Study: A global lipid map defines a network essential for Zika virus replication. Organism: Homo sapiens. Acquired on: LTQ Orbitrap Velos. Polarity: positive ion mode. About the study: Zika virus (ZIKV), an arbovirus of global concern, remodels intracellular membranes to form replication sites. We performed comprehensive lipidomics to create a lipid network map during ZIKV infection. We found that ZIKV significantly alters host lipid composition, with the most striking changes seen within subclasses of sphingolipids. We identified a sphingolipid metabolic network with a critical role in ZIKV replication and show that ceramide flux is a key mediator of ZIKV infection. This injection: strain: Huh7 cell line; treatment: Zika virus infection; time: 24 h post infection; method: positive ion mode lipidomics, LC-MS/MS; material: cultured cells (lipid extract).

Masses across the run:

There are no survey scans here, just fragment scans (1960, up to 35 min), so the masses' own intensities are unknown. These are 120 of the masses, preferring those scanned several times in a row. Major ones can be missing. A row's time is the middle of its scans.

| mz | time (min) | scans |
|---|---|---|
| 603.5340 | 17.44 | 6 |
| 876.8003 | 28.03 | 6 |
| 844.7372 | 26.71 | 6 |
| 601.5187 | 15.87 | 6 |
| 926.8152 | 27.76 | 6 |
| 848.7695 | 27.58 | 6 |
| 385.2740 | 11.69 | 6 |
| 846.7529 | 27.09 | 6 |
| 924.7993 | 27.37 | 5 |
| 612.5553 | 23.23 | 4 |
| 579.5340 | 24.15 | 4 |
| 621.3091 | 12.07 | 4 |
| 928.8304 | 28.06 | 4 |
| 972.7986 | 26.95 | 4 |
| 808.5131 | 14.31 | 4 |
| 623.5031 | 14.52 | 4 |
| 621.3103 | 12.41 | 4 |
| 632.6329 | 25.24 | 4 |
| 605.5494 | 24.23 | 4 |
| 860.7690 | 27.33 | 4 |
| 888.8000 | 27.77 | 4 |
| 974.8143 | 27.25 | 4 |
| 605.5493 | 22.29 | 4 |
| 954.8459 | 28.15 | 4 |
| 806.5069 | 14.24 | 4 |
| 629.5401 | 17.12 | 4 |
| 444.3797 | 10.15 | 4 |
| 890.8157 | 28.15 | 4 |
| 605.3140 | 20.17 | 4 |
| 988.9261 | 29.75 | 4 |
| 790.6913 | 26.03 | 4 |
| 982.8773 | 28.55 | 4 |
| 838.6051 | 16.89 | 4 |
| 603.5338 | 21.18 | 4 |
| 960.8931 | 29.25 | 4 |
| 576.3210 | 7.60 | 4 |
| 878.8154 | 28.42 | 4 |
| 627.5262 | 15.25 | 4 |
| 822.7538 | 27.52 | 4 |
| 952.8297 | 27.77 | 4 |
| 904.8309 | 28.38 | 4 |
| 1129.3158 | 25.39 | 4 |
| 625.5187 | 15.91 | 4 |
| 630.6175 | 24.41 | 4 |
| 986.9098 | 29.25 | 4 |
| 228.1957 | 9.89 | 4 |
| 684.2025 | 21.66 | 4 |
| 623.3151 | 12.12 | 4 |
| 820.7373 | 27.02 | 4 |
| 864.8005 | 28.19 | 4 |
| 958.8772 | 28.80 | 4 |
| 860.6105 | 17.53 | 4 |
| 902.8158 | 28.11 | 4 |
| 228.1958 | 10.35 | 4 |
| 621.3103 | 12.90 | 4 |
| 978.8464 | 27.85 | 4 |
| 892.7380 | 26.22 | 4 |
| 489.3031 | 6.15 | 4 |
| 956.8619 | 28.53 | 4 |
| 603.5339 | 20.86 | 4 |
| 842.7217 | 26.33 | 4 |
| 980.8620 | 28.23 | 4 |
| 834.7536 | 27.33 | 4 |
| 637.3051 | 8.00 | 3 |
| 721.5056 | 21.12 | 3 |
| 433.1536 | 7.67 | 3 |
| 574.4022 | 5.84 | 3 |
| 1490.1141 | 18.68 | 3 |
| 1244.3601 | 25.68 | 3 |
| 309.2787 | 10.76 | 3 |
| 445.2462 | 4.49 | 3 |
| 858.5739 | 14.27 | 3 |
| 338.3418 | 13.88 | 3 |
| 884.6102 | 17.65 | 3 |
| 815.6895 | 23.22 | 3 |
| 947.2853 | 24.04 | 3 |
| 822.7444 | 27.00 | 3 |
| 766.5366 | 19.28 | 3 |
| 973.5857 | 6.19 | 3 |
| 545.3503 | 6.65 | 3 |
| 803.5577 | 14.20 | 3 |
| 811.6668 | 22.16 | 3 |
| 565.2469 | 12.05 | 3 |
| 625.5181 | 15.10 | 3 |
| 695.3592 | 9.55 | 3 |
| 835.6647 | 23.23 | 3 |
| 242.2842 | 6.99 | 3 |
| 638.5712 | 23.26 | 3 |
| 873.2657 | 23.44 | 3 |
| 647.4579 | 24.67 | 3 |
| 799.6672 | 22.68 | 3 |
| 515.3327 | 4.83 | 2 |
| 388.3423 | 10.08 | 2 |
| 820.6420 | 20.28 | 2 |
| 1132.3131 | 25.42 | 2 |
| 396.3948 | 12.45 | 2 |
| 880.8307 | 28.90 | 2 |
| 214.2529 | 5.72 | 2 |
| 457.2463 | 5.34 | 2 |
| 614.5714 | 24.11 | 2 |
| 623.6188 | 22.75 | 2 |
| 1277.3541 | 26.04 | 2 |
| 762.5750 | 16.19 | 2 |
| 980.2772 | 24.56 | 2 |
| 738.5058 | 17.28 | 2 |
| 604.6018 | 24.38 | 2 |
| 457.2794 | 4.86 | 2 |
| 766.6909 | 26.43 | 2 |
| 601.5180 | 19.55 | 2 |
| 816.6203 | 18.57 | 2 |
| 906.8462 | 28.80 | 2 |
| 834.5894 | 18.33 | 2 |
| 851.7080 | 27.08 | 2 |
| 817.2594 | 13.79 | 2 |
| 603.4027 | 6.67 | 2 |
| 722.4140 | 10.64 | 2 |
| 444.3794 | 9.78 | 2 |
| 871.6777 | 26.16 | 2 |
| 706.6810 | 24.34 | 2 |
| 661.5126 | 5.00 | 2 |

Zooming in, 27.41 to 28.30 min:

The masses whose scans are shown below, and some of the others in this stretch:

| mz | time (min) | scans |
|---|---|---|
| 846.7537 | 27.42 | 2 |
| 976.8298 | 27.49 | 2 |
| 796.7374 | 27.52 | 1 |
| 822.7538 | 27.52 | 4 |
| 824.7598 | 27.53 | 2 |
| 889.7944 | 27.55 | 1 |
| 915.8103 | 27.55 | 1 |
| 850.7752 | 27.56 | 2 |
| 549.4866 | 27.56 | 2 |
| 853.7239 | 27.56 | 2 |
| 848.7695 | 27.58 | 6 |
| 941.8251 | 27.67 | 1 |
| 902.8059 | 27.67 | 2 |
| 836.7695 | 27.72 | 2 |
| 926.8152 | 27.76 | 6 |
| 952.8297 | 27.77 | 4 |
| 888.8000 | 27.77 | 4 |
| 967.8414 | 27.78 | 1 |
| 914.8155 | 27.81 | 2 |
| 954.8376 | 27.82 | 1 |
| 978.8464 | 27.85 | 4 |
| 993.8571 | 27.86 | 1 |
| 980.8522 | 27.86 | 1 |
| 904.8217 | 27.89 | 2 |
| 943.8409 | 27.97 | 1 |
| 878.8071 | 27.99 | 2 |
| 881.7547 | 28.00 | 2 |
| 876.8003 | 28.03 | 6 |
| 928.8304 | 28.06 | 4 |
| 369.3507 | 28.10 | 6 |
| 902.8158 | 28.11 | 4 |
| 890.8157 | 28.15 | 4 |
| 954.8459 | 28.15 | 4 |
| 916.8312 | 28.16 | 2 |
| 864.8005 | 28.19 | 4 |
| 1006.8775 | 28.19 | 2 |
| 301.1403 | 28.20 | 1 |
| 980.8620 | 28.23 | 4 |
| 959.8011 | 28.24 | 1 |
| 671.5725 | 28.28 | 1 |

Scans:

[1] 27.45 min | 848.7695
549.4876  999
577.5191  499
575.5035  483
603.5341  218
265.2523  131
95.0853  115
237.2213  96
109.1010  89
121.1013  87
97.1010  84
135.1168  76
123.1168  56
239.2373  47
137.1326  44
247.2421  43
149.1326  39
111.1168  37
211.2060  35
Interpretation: [M+NH4]+ of TG 50:2, C53H98O6 (rule-based lipid annotation).
Fragment ions: 95.0853 = C7H11+ | 97.1010 = C7H13+ | 109.1010 = C8H13+ | 121.1013 = C9H13+ | 123.1168 = C9H15+ | 135.1168 = C10H15+ | 137.1326 = C10H17+ | 237.2213 = C16H29O+ | 239.2373 = C16H31O+ | 247.2421 = C18H31+ | 265.2523 = C18H33O+ | 549.4876 = C35H65O4+ | 575.5035 = C37H67O4+ | 577.5191 = C37H69O4+ | 603.5341 = C39H71O4+

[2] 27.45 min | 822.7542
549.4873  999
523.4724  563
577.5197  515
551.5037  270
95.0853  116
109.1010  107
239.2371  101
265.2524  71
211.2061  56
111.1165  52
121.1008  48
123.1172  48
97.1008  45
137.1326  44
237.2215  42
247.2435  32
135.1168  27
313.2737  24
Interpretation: [M+NH4]+ of TG 48:1, C51H96O6 (rule-based lipid annotation). Only the total of carbons and double bonds is known.
Fragment ions: 95.0853 = C7H11+ | 97.1008 = C7H13+ | 109.1010 = C8H13+ | 111.1165 = C8H15+ | 121.1008 = C9H13+ | 123.1172 = C9H15+ | 137.1326 = C10H17+ | 211.2061 = C14H27O+ | 237.2215 = C16H29O+ | 239.2371 = C16H31O+ | 265.2524 = C18H33O+ | 523.4724 = C33H63O4+ | 549.4873 = C35H65O4+ | 551.5037 = C35H67O4+ | 577.5197 = C37H69O4+

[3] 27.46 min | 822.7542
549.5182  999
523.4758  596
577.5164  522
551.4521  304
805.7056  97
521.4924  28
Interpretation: Ion formula probably C51H100NO6+. This scan alone may not settle the call.

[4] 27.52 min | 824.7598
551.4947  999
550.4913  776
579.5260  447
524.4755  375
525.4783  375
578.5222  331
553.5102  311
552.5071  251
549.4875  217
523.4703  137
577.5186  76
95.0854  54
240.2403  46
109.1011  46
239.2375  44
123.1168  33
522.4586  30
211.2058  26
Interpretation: Ion formula probably C51H100NO6+. The selected precursor is its M+2 isotope peak.

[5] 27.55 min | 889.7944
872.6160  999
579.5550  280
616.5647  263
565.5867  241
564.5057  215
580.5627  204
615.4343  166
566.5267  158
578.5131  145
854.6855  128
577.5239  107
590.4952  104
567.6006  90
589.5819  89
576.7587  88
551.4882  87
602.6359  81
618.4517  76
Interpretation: Composition C55H105N2O6+; not identified further. Another ion of the same compound would help confirm this.

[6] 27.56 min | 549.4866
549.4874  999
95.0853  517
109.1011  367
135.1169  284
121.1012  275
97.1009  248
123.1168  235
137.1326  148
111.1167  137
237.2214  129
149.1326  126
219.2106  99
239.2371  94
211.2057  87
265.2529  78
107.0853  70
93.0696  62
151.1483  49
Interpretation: Composition C35H65O4+; not identified further. (p = 0.99). Likely class: Glycerolipids.
Fragment ions: 93.0696 = C7H9+ | 95.0853 = C7H11+ | 97.1009 = C7H13+ | 107.0853 = C8H11+ | 109.1011 = C8H13+ | 111.1167 = C8H15+ | 121.1012 = C9H13+ | 123.1168 = C9H15+ | 135.1169 = C10H15+ | 137.1326 = C10H17+ | 149.1326 = C11H17+ | 151.1483 = C11H19+ | 211.2057 = C14H27O+ | 219.2106 = C16H27+ | 237.2214 = C16H29O+ | 239.2371 = C16H31O+ | 265.2529 = C18H33O+ | 549.4874 = C35H65O4+ (precursor)

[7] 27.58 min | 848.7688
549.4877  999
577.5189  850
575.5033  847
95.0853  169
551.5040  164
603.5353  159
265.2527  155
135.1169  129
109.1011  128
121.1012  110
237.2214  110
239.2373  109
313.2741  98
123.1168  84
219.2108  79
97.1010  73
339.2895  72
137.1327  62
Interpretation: Lipid: TG 50:2 (C53H98O6, [M+NH4]+). Sum composition; the individual chains are not resolved.
Fragment ions: 95.0853 = C7H11+ | 97.1010 = C7H13+ | 109.1011 = C8H13+ | 121.1012 = C9H13+ | 123.1168 = C9H15+ | 135.1169 = C10H15+ | 137.1327 = C10H17+ | 219.2108 = C16H27+ | 237.2214 = C16H29O+ | 239.2373 = C16H31O+ | 265.2527 = C18H33O+ | 313.2741 = C19H37O3+ | 339.2895 = C21H39O3+ | 549.4877 = C35H65O4+ | 551.5040 = C35H67O4+ | 575.5033 = C37H67O4+ | 577.5189 = C37H69O4+ | 603.5353 = C39H71O4+

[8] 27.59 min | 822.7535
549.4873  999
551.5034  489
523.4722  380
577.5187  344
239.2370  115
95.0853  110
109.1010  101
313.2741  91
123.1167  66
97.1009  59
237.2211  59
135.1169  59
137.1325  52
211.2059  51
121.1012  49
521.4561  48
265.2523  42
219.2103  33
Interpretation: [M+NH4]+ of TG 48:1, C51H96O6 (rule-based lipid annotation).
Fragment ions: 95.0853 = C7H11+ | 97.1009 = C7H13+ | 109.1010 = C8H13+ | 121.1012 = C9H13+ | 123.1167 = C9H15+ | 135.1169 = C10H15+ | 137.1325 = C10H17+ | 211.2059 = C14H27O+ | 237.2211 = C16H29O+ | 239.2370 = C16H31O+ | 265.2523 = C18H33O+ | 313.2741 = C19H37O3+ | 521.4561 = C33H61O4+ | 523.4722 = C33H63O4+ | 549.4873 = C35H65O4+ | 551.5034 = C35H67O4+ | 577.5187 = C37H69O4+

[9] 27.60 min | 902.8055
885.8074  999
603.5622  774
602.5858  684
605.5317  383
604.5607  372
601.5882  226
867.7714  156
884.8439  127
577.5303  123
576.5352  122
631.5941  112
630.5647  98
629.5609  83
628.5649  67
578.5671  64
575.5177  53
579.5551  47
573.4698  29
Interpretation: Composition C57H106NO6+; not identified further. The selected precursor is its M+2 isotope peak.

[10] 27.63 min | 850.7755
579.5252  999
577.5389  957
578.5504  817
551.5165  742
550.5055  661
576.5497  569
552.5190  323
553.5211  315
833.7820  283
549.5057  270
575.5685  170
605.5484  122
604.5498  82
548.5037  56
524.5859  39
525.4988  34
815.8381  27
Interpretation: Composition C53H102NO6+; not identified further. The selected precursor is its M+2 isotope peak.

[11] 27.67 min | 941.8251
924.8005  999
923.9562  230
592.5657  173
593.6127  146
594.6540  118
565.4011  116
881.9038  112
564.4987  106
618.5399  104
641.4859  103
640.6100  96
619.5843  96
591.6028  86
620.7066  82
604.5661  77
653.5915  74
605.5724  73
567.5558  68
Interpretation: Ion formula probably C59H109N2O6+. Another ion of the same compound would help confirm this. (p = 0.79).
Fragment ions: 564.4987 = C35H66NO4+ | 592.5657 = C38H74NO3+ | 594.6540 = C40H84NO+ | 604.5661 = C39H74NO3+ | 619.5843 = C44H75O+ | 620.7066 = C43H90N+ | 924.8005 = C59H106NO6+ (NH3 lost)

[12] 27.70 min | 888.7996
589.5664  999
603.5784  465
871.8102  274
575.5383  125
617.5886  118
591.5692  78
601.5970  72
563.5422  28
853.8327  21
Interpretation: Composition C56H106NO6+; not identified further. This scan alone may not settle the call.

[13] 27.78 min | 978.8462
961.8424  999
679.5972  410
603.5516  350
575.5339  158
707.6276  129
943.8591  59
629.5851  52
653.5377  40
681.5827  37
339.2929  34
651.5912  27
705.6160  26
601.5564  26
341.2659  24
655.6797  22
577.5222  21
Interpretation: Composition C63H112NO6+; not identified further. This scan alone may not settle the call. (p = 0.95).
Fragment ions: 603.5516 = C43H71O+ | 629.5851 = C42H77O3+ | 961.8424 = C63H111NO5+•

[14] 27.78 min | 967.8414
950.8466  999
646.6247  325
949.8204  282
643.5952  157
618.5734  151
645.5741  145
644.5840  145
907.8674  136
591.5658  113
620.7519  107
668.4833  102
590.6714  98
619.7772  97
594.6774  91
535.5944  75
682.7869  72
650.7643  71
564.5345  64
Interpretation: Ion formula probably C61H111N2O6+. Another ion of the same compound would help confirm this.

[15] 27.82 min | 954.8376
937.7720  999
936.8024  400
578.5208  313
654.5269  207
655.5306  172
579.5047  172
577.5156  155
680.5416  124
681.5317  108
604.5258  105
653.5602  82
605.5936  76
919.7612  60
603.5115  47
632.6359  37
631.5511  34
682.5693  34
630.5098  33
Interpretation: Composition C61H110NO6+; not identified further. The selected precursor is its M+2 isotope peak.

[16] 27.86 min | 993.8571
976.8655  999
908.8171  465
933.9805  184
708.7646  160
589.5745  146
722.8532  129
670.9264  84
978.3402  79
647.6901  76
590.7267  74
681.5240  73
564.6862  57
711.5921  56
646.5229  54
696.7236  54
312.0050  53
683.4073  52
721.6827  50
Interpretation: Composition C63H113N2O6+; not identified further. Another ion of the same compound would help confirm this.

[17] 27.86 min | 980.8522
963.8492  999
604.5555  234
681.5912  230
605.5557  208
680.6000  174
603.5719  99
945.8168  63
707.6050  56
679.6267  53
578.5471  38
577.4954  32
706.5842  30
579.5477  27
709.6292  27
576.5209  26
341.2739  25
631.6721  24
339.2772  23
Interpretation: Ion formula probably C63H112NO6+. The selected precursor is its M+2 isotope peak.

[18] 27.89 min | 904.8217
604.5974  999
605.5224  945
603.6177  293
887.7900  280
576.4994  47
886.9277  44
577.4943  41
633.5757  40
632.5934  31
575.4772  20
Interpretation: Composition C57H108NO6+; not identified further. The selected precursor is its M+2 isotope peak.

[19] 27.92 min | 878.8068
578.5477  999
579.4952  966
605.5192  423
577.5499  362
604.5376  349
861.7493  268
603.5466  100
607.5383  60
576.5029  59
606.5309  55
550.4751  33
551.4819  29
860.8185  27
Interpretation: Composition C55H106NO6+; not identified further. The selected precursor is its M+2 isotope peak.

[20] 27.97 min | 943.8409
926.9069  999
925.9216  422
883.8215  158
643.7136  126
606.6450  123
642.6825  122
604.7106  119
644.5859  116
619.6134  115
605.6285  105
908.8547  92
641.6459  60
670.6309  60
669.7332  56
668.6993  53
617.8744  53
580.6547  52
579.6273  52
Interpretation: Ion formula probably C59H111N2O6+. Another ion of the same compound would help confirm this.

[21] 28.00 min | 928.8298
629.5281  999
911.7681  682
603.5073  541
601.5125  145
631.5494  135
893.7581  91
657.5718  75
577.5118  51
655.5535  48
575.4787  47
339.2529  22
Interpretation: Composition C59H110NO6+; not identified further. Some main peaks are unassigned, so the spectrum may be mixed.

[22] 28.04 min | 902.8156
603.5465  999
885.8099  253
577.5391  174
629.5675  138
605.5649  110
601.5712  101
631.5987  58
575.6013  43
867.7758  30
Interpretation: Ion formula probably C57H108NO6+. This scan alone may not settle the call.

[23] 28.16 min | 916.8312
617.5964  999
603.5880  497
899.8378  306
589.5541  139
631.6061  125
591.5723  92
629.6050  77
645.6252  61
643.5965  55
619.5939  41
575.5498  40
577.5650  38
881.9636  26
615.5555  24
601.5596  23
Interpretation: Ion formula probably C58H110NO6+.

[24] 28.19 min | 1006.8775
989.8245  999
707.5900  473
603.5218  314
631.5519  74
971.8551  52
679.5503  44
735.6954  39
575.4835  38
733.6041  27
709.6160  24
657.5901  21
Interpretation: Composition C65H116NO6+; not identified further. Some main peaks are unassigned, so the spectrum may be mixed.

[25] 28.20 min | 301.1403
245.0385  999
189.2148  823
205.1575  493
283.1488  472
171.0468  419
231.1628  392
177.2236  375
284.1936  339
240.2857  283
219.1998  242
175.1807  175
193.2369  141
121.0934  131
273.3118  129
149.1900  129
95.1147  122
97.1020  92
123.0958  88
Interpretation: Ion formula probably C16H22NaO4+.

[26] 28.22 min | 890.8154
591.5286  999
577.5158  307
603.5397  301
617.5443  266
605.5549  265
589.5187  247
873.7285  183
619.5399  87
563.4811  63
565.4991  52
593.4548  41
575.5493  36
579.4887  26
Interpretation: Composition C56H108NO6+; not identified further. This scan alone may not settle the call.

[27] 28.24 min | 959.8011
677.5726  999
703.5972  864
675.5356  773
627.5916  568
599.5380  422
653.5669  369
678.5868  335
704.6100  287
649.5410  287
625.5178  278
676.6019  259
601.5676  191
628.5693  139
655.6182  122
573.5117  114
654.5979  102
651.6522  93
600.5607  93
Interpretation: Ion formula probably C61H108NaO6+.
Fragment ions: 573.5117 = C34H69O6+ | 627.5916 = C39H79O5+ | 649.5410 = C40H73O6+ | 653.5669 = C38H78NaO6+ | 675.5356 = C43H72NaO4+ | 676.6019 = C43H80O5+• | 677.5726 = C42H77O6+ | 703.5972 = C46H80NaO3+

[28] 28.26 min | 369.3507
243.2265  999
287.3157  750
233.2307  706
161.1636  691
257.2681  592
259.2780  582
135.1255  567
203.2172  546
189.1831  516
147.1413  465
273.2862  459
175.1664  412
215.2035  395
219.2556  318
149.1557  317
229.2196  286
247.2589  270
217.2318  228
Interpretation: Composition C27H45+; not identified further. This scan alone may not settle the call. Some main peaks are unassigned, so the spectrum may be mixed.

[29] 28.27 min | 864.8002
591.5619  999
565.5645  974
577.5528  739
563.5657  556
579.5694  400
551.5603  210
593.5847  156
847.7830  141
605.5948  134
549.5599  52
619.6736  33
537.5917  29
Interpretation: Composition C54H106NO6+; not identified further. This scan alone may not settle the call.

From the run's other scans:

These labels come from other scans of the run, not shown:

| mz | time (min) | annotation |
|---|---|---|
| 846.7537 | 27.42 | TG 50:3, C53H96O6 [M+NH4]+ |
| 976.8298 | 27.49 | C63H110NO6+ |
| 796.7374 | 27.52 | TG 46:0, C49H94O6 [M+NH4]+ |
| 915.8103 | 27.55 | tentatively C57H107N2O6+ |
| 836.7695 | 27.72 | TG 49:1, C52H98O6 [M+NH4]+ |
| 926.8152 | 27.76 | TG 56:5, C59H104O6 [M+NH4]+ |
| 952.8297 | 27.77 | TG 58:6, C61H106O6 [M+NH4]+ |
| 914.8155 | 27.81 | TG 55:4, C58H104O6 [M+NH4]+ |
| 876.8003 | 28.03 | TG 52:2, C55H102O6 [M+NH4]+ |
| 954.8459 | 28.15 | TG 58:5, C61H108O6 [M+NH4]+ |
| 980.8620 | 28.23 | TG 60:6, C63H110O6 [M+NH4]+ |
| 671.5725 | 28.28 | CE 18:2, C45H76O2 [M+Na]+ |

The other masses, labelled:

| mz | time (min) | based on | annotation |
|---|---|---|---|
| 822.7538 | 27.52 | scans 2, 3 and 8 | TG 48:1, C51H96O6 [M+NH4]+ |
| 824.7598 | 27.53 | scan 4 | perhaps an isotope peak of C51H100NO6+ |
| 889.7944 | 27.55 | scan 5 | probably C55H105N2O6+ |
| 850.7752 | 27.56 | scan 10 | perhaps an isotope peak of C53H102NO6+ |
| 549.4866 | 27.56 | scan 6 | C35H65O4+ |
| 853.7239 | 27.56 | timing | probably [M+Na]+ of the molecule that gives 848.7695 (TG 50:2) |
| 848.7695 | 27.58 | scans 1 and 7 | TG 50:2, C53H98O6 [M+NH4]+ |
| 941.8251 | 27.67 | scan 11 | tentatively C59H109N2O6+ |
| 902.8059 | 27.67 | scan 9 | perhaps an isotope peak of C57H106NO6+ |
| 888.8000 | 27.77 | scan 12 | probably C56H106NO6+ |
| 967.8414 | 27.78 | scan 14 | tentatively C61H111N2O6+ |
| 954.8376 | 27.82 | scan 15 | perhaps an isotope peak of C61H110NO6+ |
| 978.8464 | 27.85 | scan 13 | probably C63H112NO6+ |
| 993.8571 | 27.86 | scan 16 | probably C63H113N2O6+ |
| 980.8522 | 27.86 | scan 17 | perhaps an isotope peak of C63H112NO6+ |
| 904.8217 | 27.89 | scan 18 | perhaps an isotope peak of C57H108NO6+ |
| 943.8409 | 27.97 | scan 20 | tentatively C59H111N2O6+ |
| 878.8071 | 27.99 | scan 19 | perhaps an isotope peak of C55H106NO6+ |
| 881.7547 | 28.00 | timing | probably [M+Na]+ of the molecule that gives 876.8003 (TG 52:2) |
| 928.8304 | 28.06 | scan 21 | probably C59H110NO6+ (the spectrum may be mixed) |
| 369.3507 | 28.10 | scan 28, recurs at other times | probably C27H45+ (the spectrum may be mixed) (perhaps background, or a peak's tail) |
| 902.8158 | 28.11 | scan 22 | tentatively C57H108NO6+ |
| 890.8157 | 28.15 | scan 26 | probably C56H108NO6+ |
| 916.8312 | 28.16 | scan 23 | tentatively C58H110NO6+ |
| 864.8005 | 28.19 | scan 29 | probably C54H106NO6+ |
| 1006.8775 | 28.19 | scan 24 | probably C65H116NO6+ (the spectrum may be mixed) |
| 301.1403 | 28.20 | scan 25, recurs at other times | tentatively C16H22NaO4+ (perhaps background, or a peak's tail) |
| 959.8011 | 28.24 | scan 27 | tentatively C61H108NaO6+ |

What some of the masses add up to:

- At 27.58 min, 2 masses probably come from one molecule, TG 50:2 (C53H98O6): 848.7695 [M+NH4]+ and 853.7239 [M+Na]+.
- At 28.03 min, 2 masses probably come from one molecule, TG 52:2 (C55H102O6): 876.8003 [M+NH4]+ and 881.7547 [M+Na]+.